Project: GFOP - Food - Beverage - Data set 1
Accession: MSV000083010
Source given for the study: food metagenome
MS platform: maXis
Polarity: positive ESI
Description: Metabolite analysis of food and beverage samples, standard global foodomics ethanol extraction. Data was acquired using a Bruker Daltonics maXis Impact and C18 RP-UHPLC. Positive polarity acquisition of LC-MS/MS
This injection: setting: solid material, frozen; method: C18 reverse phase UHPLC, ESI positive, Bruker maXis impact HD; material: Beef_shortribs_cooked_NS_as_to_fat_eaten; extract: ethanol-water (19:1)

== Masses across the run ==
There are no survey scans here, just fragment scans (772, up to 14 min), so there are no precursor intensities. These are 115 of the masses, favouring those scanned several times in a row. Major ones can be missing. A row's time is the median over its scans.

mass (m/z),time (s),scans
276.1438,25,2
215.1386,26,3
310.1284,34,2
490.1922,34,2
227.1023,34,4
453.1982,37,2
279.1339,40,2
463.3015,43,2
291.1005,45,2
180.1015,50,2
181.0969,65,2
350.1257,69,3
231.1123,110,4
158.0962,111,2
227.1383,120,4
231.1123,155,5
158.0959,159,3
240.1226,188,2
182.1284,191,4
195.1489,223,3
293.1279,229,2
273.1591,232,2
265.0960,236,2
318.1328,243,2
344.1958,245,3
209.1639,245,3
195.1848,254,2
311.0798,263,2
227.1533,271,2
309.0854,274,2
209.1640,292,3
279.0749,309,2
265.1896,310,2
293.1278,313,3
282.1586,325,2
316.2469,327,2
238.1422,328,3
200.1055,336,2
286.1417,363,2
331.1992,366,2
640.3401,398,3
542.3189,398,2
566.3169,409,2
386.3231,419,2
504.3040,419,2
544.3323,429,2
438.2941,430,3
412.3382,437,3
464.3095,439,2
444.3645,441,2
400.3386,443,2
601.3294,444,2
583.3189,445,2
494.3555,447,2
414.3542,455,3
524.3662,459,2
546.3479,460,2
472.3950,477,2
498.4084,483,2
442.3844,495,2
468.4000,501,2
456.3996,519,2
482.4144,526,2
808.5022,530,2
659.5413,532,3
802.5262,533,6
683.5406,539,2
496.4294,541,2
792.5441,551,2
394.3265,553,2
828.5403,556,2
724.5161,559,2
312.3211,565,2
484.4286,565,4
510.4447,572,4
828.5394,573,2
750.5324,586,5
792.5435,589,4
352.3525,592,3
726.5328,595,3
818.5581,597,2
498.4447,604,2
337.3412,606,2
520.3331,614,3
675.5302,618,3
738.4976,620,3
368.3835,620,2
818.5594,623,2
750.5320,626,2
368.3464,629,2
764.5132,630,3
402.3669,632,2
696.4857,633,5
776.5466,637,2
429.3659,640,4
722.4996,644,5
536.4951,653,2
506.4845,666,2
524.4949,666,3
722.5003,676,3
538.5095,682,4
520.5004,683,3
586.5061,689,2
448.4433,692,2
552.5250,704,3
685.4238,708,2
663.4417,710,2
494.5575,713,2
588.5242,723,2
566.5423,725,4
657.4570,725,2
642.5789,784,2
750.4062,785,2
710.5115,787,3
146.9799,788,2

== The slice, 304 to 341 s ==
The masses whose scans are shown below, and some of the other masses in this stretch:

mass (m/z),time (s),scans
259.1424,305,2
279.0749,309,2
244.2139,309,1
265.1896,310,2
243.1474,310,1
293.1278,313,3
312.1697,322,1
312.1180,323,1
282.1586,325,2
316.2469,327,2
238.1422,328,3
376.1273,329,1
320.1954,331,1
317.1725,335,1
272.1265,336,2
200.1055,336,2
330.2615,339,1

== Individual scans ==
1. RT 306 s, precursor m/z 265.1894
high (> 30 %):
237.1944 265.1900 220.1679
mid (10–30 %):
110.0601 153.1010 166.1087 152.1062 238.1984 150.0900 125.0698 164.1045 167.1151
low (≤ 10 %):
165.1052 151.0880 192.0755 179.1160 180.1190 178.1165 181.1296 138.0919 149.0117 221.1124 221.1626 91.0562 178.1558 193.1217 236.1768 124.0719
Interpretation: Best ion formula, uncertain: C15H25N2O2+.
Peaks:
110.0601: C6H8NO+
125.0698: C6H9N2O+
138.0919: C8H12NO+
150.0900: C9H12NO+
152.1062: C9H14NO+
153.1010: C8H13N2O+
164.1045: C10H14NO+
167.1151: C9H15N2O+
179.1160: C10H15N2O+
193.1217: C12H17O2+
220.1679: C14H22NO+
221.1626: C13H21N2O+
237.1944: C14H25N2O+
265.1900: C15H25N2O2+ (precursor)

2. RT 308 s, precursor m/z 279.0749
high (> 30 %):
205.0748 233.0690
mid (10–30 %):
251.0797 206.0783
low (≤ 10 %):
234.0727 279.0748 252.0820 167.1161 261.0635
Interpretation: Likely formula C16H10N2O3 ([M+H]+, ion C16H11N2O3+).
Peaks:
205.0748: C14H9N2+
233.0690: C15H9N2O+
251.0797: C15H11N2O2+
279.0748: C16H11N2O3+ (precursor)
Chance of each structure for C16H10N2O3 [M+H]+:
17% 1-(furan-3-yl)-9H-pyrido[3,4-b]indole-3-carboxylic acid, O=C(O)c1cc2c([nH]c3ccccc32)c(-c2ccoc2)n1
15% Dehydroxymethylflazine, O=C(O)c1cc2c([nH]c3ccccc32)c(-c2ccco2)n1
68% other

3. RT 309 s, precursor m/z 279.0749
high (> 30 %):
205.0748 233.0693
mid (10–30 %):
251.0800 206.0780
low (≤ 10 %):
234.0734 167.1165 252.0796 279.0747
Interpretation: Likely formula C16H10N2O3 ([M+H]+, ion C16H11N2O3+).
Peaks:
205.0748: C14H9N2+
233.0693: C15H9N2O+
251.0800: C15H11N2O2+
279.0747: C16H11N2O3+ (precursor)
Chance of each structure for C16H10N2O3 [M+H]+:
17% 1-(furan-3-yl)-9H-pyrido[3,4-b]indole-3-carboxylic acid, O=C(O)c1cc2c([nH]c3ccccc32)c(-c2ccoc2)n1
15% Dehydroxymethylflazine, O=C(O)c1cc2c([nH]c3ccccc32)c(-c2ccco2)n1
68% other

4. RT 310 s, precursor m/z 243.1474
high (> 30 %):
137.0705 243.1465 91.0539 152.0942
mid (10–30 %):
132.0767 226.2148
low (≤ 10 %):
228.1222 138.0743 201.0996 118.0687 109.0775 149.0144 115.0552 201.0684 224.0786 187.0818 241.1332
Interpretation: Likely formula C15H18N2O ([M+H]+, ion C15H19N2O+).
Peaks:
91.0539: C7H7+
115.0552: C9H7+
137.0705: C7H9N2O+
201.0996: C12H13N2O+
243.1465: C15H19N2O+ (precursor)

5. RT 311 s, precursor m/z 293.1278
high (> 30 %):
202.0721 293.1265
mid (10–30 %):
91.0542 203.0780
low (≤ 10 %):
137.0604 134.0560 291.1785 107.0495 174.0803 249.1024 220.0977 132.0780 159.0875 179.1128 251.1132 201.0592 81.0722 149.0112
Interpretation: Likely formula C18H16N2O2 ([M+H]+, ion C18H17N2O2+). A better scan would help confirm this.
Peaks:
91.0542: C7H7+
107.0495: C7H7O+
137.0604: C8H9O2+
249.1024: C16H13N2O+
293.1265: C18H17N2O2+ (precursor)

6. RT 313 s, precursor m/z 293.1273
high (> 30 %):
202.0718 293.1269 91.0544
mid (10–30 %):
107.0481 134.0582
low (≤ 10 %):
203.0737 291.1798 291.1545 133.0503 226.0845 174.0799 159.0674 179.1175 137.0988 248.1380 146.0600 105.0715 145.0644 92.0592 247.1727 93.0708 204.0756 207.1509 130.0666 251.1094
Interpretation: Likely formula C18H16N2O2 ([M+H]+, ion C18H17N2O2+).
Peaks:
91.0544: C7H7+
107.0481: C7H7O+
134.0582: C8H8NO+
146.0600: C9H8NO+
226.0845: C14H12NO2+
293.1269: C18H17N2O2+ (precursor)
Chance of each structure for C18H16N2O2 [M+H]+:
42% 7-(benzyloxy)-2,3-dihydropyrrolo[2,1-b]quinazolin-9(1H)-one, O=c1c2cc(OCc3ccccc3)ccc2nc2n1CCC2
5% 6-(Benzyloxy)-2,3,4,9-tetrahydro-1H-beta-carbolin-1-one, O=C1NCCc2c1[nH]c1ccc(OCc3ccccc3)cc21
4% ON=C1CCn2c1cc1cc(OCc3ccccc3)ccc12
49% other

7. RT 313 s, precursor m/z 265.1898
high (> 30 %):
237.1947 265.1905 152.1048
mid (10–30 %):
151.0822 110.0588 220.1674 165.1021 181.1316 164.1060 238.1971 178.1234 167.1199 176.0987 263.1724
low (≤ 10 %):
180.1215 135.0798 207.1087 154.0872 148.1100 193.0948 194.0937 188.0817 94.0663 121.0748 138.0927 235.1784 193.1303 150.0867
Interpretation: Best ion formula, uncertain: C15H25N2O2+.
Peaks:
94.0663: C6H8N+
110.0588: C6H8NO+
121.0748: C7H9N2+
135.0798: C9H11O+
148.1100: C10H14N+
152.1048: C9H14NO+
154.0872: C8H12NO2+
164.1060: C10H14NO+
165.1021: C9H13N2O+
178.1234: C11H16NO+
181.1316: C10H17N2O+
193.0948: C10H13N2O2+
193.1303: C11H17N2O+
220.1674: C14H22NO+
235.1784: C14H23N2O+
237.1947: C14H25N2O+
265.1905: C15H25N2O2+ (precursor)

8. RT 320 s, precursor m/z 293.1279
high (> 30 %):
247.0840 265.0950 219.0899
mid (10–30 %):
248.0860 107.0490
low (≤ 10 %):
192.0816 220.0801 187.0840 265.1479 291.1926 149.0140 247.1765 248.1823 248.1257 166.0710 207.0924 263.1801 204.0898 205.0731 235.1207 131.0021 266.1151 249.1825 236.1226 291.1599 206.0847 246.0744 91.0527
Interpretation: Likely formula C18H16N2O2 ([M+H]+, ion C18H17N2O2+).
Peaks:
107.0490: C7H7O+
187.0840: C11H11N2O+
192.0816: C14H10N+
219.0899: C15H11N2+
247.0840: C16H11N2O+
265.0950: C16H13N2O2+

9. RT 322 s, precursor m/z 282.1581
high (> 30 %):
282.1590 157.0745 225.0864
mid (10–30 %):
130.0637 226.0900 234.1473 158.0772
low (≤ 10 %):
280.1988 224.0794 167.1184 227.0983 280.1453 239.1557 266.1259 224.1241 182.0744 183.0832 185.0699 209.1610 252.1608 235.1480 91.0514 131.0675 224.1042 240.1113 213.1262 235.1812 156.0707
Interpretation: Best ion formula, uncertain: C17H20N3O+.
Peaks:
130.0637: C9H8N+
157.0745: C10H9N2+
167.1184: C9H15N2O+
185.0699: C11H9N2O+
213.1262: C15H17O+
224.0794: C13H10N3O+
224.1042: C15H14NO+
239.1557: C16H19N2+
240.1113: C14H14N3O+
266.1259: C16H16N3O+
282.1590: C17H20N3O+ (precursor)

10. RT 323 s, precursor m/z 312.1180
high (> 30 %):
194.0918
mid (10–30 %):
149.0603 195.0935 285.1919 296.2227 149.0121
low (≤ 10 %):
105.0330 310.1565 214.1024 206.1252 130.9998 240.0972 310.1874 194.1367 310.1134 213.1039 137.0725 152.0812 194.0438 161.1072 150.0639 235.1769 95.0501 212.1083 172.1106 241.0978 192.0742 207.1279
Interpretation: Likely formula C16H19NO4 ([M+Na]+, ion C16H19NNaO4+). Another ion of the same compound would help confirm this.
Peaks:
95.0501: C6H7O+
105.0330: C7H5O+
149.0603: C9H9O2+
194.0438: C9H8NO4+
194.0918: C12H13NNa+
212.1083: C14H14NO+
240.0972: C13H15NNaO2+

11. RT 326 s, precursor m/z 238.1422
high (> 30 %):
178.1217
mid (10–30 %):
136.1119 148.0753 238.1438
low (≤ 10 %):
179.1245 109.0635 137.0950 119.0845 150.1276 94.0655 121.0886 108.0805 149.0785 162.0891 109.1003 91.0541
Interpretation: Likely formula C13H19NO3 ([M+H]+, ion C13H20NO3+).
Peaks:
109.0635: C7H9O+
119.0845: C9H11+
136.1119: C9H14N+
137.0950: C9H13O+
148.0753: C9H10NO+
150.1276: C10H16N+
178.1217: C11H16NO+
238.1438: C13H20NO3+ (precursor)

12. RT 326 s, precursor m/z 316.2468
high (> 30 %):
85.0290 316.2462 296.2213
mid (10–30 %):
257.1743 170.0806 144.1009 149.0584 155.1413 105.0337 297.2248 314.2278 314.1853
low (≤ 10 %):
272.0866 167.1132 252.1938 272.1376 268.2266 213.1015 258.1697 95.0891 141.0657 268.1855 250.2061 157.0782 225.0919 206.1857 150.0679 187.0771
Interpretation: Lipid: CAR 10:0 (C17H33NO4, [M+H]+).
Peaks:
85.0290: C4H5O2+
105.0337: C7H5O+
144.1009: C7H14NO2+
149.0584: C9H9O2+
155.1413: C10H19O+
170.0806: C8H12NO3+
252.1938: C15H26NO2+
257.1743: C14H25O4+
258.1697: C13H24NO4+
268.2266: C16H30NO2+
316.2462: C17H34NO4+ (precursor)

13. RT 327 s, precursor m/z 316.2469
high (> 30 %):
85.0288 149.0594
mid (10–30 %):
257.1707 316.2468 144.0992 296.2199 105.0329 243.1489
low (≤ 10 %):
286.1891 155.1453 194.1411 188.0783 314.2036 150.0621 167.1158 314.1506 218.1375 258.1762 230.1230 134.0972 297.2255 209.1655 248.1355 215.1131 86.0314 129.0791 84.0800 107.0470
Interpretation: Lipid: CAR 10:0 (C17H33NO4, [M+H]+).
Peaks:
85.0288: C4H5O2+
105.0329: C7H5O+
134.0972: C9H12N+
149.0594: C9H9O2+
218.1375: C10H20NO4+
257.1707: C14H25O4+
316.2468: C17H34NO4+ (precursor)

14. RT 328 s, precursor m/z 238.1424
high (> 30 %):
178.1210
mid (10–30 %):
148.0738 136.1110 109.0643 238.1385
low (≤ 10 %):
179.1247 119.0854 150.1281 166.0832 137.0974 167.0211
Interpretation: Likely formula C13H19NO3 ([M+H]+, ion C13H20NO3+).
Peaks:
109.0643: C7H9O+
119.0854: C9H11+
136.1110: C9H14N+
148.0738: C9H10NO+
150.1281: C10H16N+
178.1210: C11H16NO+

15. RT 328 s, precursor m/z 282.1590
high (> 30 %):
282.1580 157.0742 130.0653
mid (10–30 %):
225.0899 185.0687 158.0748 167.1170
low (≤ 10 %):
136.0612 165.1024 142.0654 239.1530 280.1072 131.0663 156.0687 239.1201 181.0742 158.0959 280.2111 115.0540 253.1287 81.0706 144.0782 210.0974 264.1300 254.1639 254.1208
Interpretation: Likely formula C17H19N3O ([M+H]+, ion C17H20N3O+).
Peaks:
81.0706: C6H9+
115.0540: C9H7+
130.0653: C9H8N+
142.0654: C10H8N+
144.0782: C10H10N+
157.0742: C10H9N2+
158.0959: C11H12N+
165.1024: C9H13N2O+
167.1170: C9H15N2O+
181.0742: C12H9N2+
185.0687: C11H9N2O+
239.1530: C16H19N2+
254.1639: C16H20N3+
282.1580: C17H20N3O+ (precursor)
Chance of each structure for C17H19N3O [M+H]+:
14% CC(C)CCc1nc(O)c(C=C2C=Nc3ccccc32)[nH]1 (in silico)
4% CCCCCc1nc(O)c(C=C2C=Nc3ccccc32)[nH]1 (in silico)
82% other

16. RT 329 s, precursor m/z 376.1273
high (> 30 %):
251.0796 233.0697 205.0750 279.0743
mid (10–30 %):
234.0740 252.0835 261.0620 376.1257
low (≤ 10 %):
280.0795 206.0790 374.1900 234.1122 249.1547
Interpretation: Best ion formula, uncertain: C21H18N3O4+.
Peaks:
205.0750: C14H9N2+
233.0697: C15H9N2O+
251.0796: C15H11N2O2+
261.0620: C16H9N2O2+
279.0743: C16H11N2O3+
376.1257: C21H18N3O4+ (precursor)
Chance of each structure for C21H17N3O4 [M+H]+:
14% O=C(O)C1CCCN1C(=O)c1cc2c([nH]c3ccccc32)c(-c2ccoc2)n1 (in silico)
86% other

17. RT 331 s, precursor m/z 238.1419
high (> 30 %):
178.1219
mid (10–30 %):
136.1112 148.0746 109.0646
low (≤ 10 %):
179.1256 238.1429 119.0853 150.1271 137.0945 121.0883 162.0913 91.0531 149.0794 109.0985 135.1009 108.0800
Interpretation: Likely formula C13H19NO3 ([M+H]+, ion C13H20NO3+).
Peaks:
109.0646: C7H9O+
119.0853: C9H11+
136.1112: C9H14N+
137.0945: C9H13O+
148.0746: C9H10NO+
150.1271: C10H16N+
178.1219: C11H16NO+
238.1429: C13H20NO3+ (precursor)

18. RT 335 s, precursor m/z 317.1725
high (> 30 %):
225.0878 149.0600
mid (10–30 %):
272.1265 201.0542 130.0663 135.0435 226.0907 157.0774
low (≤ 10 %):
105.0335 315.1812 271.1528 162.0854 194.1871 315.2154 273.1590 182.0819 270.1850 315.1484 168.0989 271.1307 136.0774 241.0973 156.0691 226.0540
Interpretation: Best ion formula, uncertain: C17H26NaO4+. Another ion of the same compound would help confirm this. Some main peaks are unassigned, so the spectrum may be mixed.

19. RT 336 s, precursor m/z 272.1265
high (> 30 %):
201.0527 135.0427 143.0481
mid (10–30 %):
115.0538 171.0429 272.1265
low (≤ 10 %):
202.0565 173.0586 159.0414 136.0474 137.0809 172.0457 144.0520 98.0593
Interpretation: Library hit: Piperyline; C16H17NO3; [M+H]+; O=C(C=CC=Cc1ccc2c(c1)OCO2)N1CCCC1.
Peaks:
98.0593: C5H8NO+
115.0538: C9H7+
135.0427: C8H7O2+
143.0481: C10H7O+
159.0414: C10H7O2+
171.0429: C11H7O2+
173.0586: C11H9O2+
201.0527: C12H9O3+
272.1265: C16H18NO3+ (precursor)

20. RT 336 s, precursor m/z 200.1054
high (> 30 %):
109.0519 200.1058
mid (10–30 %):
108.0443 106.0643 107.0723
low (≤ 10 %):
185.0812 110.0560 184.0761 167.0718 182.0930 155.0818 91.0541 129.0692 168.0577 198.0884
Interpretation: [M+H]+ of C13H13NO; a weak lead is 3-(4-methylanilino)phenol, Cc1ccc(Nc2cccc(O)c2)cc1 or something close to it.
Peaks:
106.0643: C7H8N+
108.0443: C6H6NO+
184.0761: C12H10NO+
200.1058: C13H14NO+ (precursor)

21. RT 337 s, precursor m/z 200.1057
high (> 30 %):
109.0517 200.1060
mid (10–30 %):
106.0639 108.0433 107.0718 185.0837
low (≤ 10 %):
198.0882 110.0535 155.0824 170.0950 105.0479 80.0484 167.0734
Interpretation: [M+H]+ of C13H13NO; a weak lead is 3-(4-methylanilino)phenol, Cc1ccc(Nc2cccc(O)c2)cc1 or something close to it.
Peaks:
106.0639: C7H8N+
108.0433: C6H6NO+
200.1060: C13H14NO+ (precursor)

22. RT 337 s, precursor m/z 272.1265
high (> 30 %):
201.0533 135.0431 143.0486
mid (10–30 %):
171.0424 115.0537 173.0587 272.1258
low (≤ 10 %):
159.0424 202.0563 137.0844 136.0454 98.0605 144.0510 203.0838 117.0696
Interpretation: C16H17NO3, seen as [M+H]+. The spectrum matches Piperyline, O=C(C=CC=Cc1ccc2c(c1)OCO2)N1CCCC1 (MSI level 2).
Peaks:
98.0605: C5H8NO+
115.0537: C9H7+
117.0696: C9H9+
135.0431: C8H7O2+
143.0486: C10H7O+
159.0424: C10H7O2+
171.0424: C11H7O2+
173.0587: C11H9O2+
201.0533: C12H9O3+
272.1258: C16H18NO3+ (precursor)

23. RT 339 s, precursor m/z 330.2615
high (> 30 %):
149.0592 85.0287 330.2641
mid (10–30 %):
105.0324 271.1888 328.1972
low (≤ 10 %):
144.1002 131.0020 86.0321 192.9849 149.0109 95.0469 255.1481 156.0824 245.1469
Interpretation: CAR 11:0, C18H35NO4, [M+H]+; acylcarnitine by its class-specific fragments.
Peaks:
85.0287: C4H5O2+
95.0469: C6H7O+
105.0324: C7H5O+
144.1002: C7H14NO2+
149.0592: C9H9O2+
271.1888: C15H27O4+
330.2641: C18H36NO4+ (precursor)

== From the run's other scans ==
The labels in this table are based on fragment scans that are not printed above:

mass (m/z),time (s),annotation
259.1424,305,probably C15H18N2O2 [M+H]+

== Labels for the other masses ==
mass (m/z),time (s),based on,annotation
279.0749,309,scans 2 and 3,probably C16H10N2O3 [M+H]+
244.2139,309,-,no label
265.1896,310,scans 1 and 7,tentatively C15H25N2O2+
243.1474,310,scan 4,probably C15H18N2O [M+H]+
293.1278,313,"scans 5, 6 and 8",probably C18H16N2O2 [M+H]+
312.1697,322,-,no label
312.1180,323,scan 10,probably C16H19NO4 [M+Na]+
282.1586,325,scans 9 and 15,probably C17H19N3O [M+H]+
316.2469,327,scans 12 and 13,"CAR 10:0, C17H33NO4 [M+H]+"
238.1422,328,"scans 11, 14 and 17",probably C13H19NO3 [M+H]+
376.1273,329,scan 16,tentatively C21H18N3O4+
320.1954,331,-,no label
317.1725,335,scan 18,tentatively C17H26NaO4+ (the spectrum may be mixed)
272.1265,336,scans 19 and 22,"putatively Piperyline, C16H17NO3 [M+H]+"
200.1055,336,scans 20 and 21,"tentatively 3-(4-methylanilino)phenol or an isomer, C13H13NO [M+H]+"
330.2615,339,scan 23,"CAR 11:0, C18H35NO4 [M+H]+"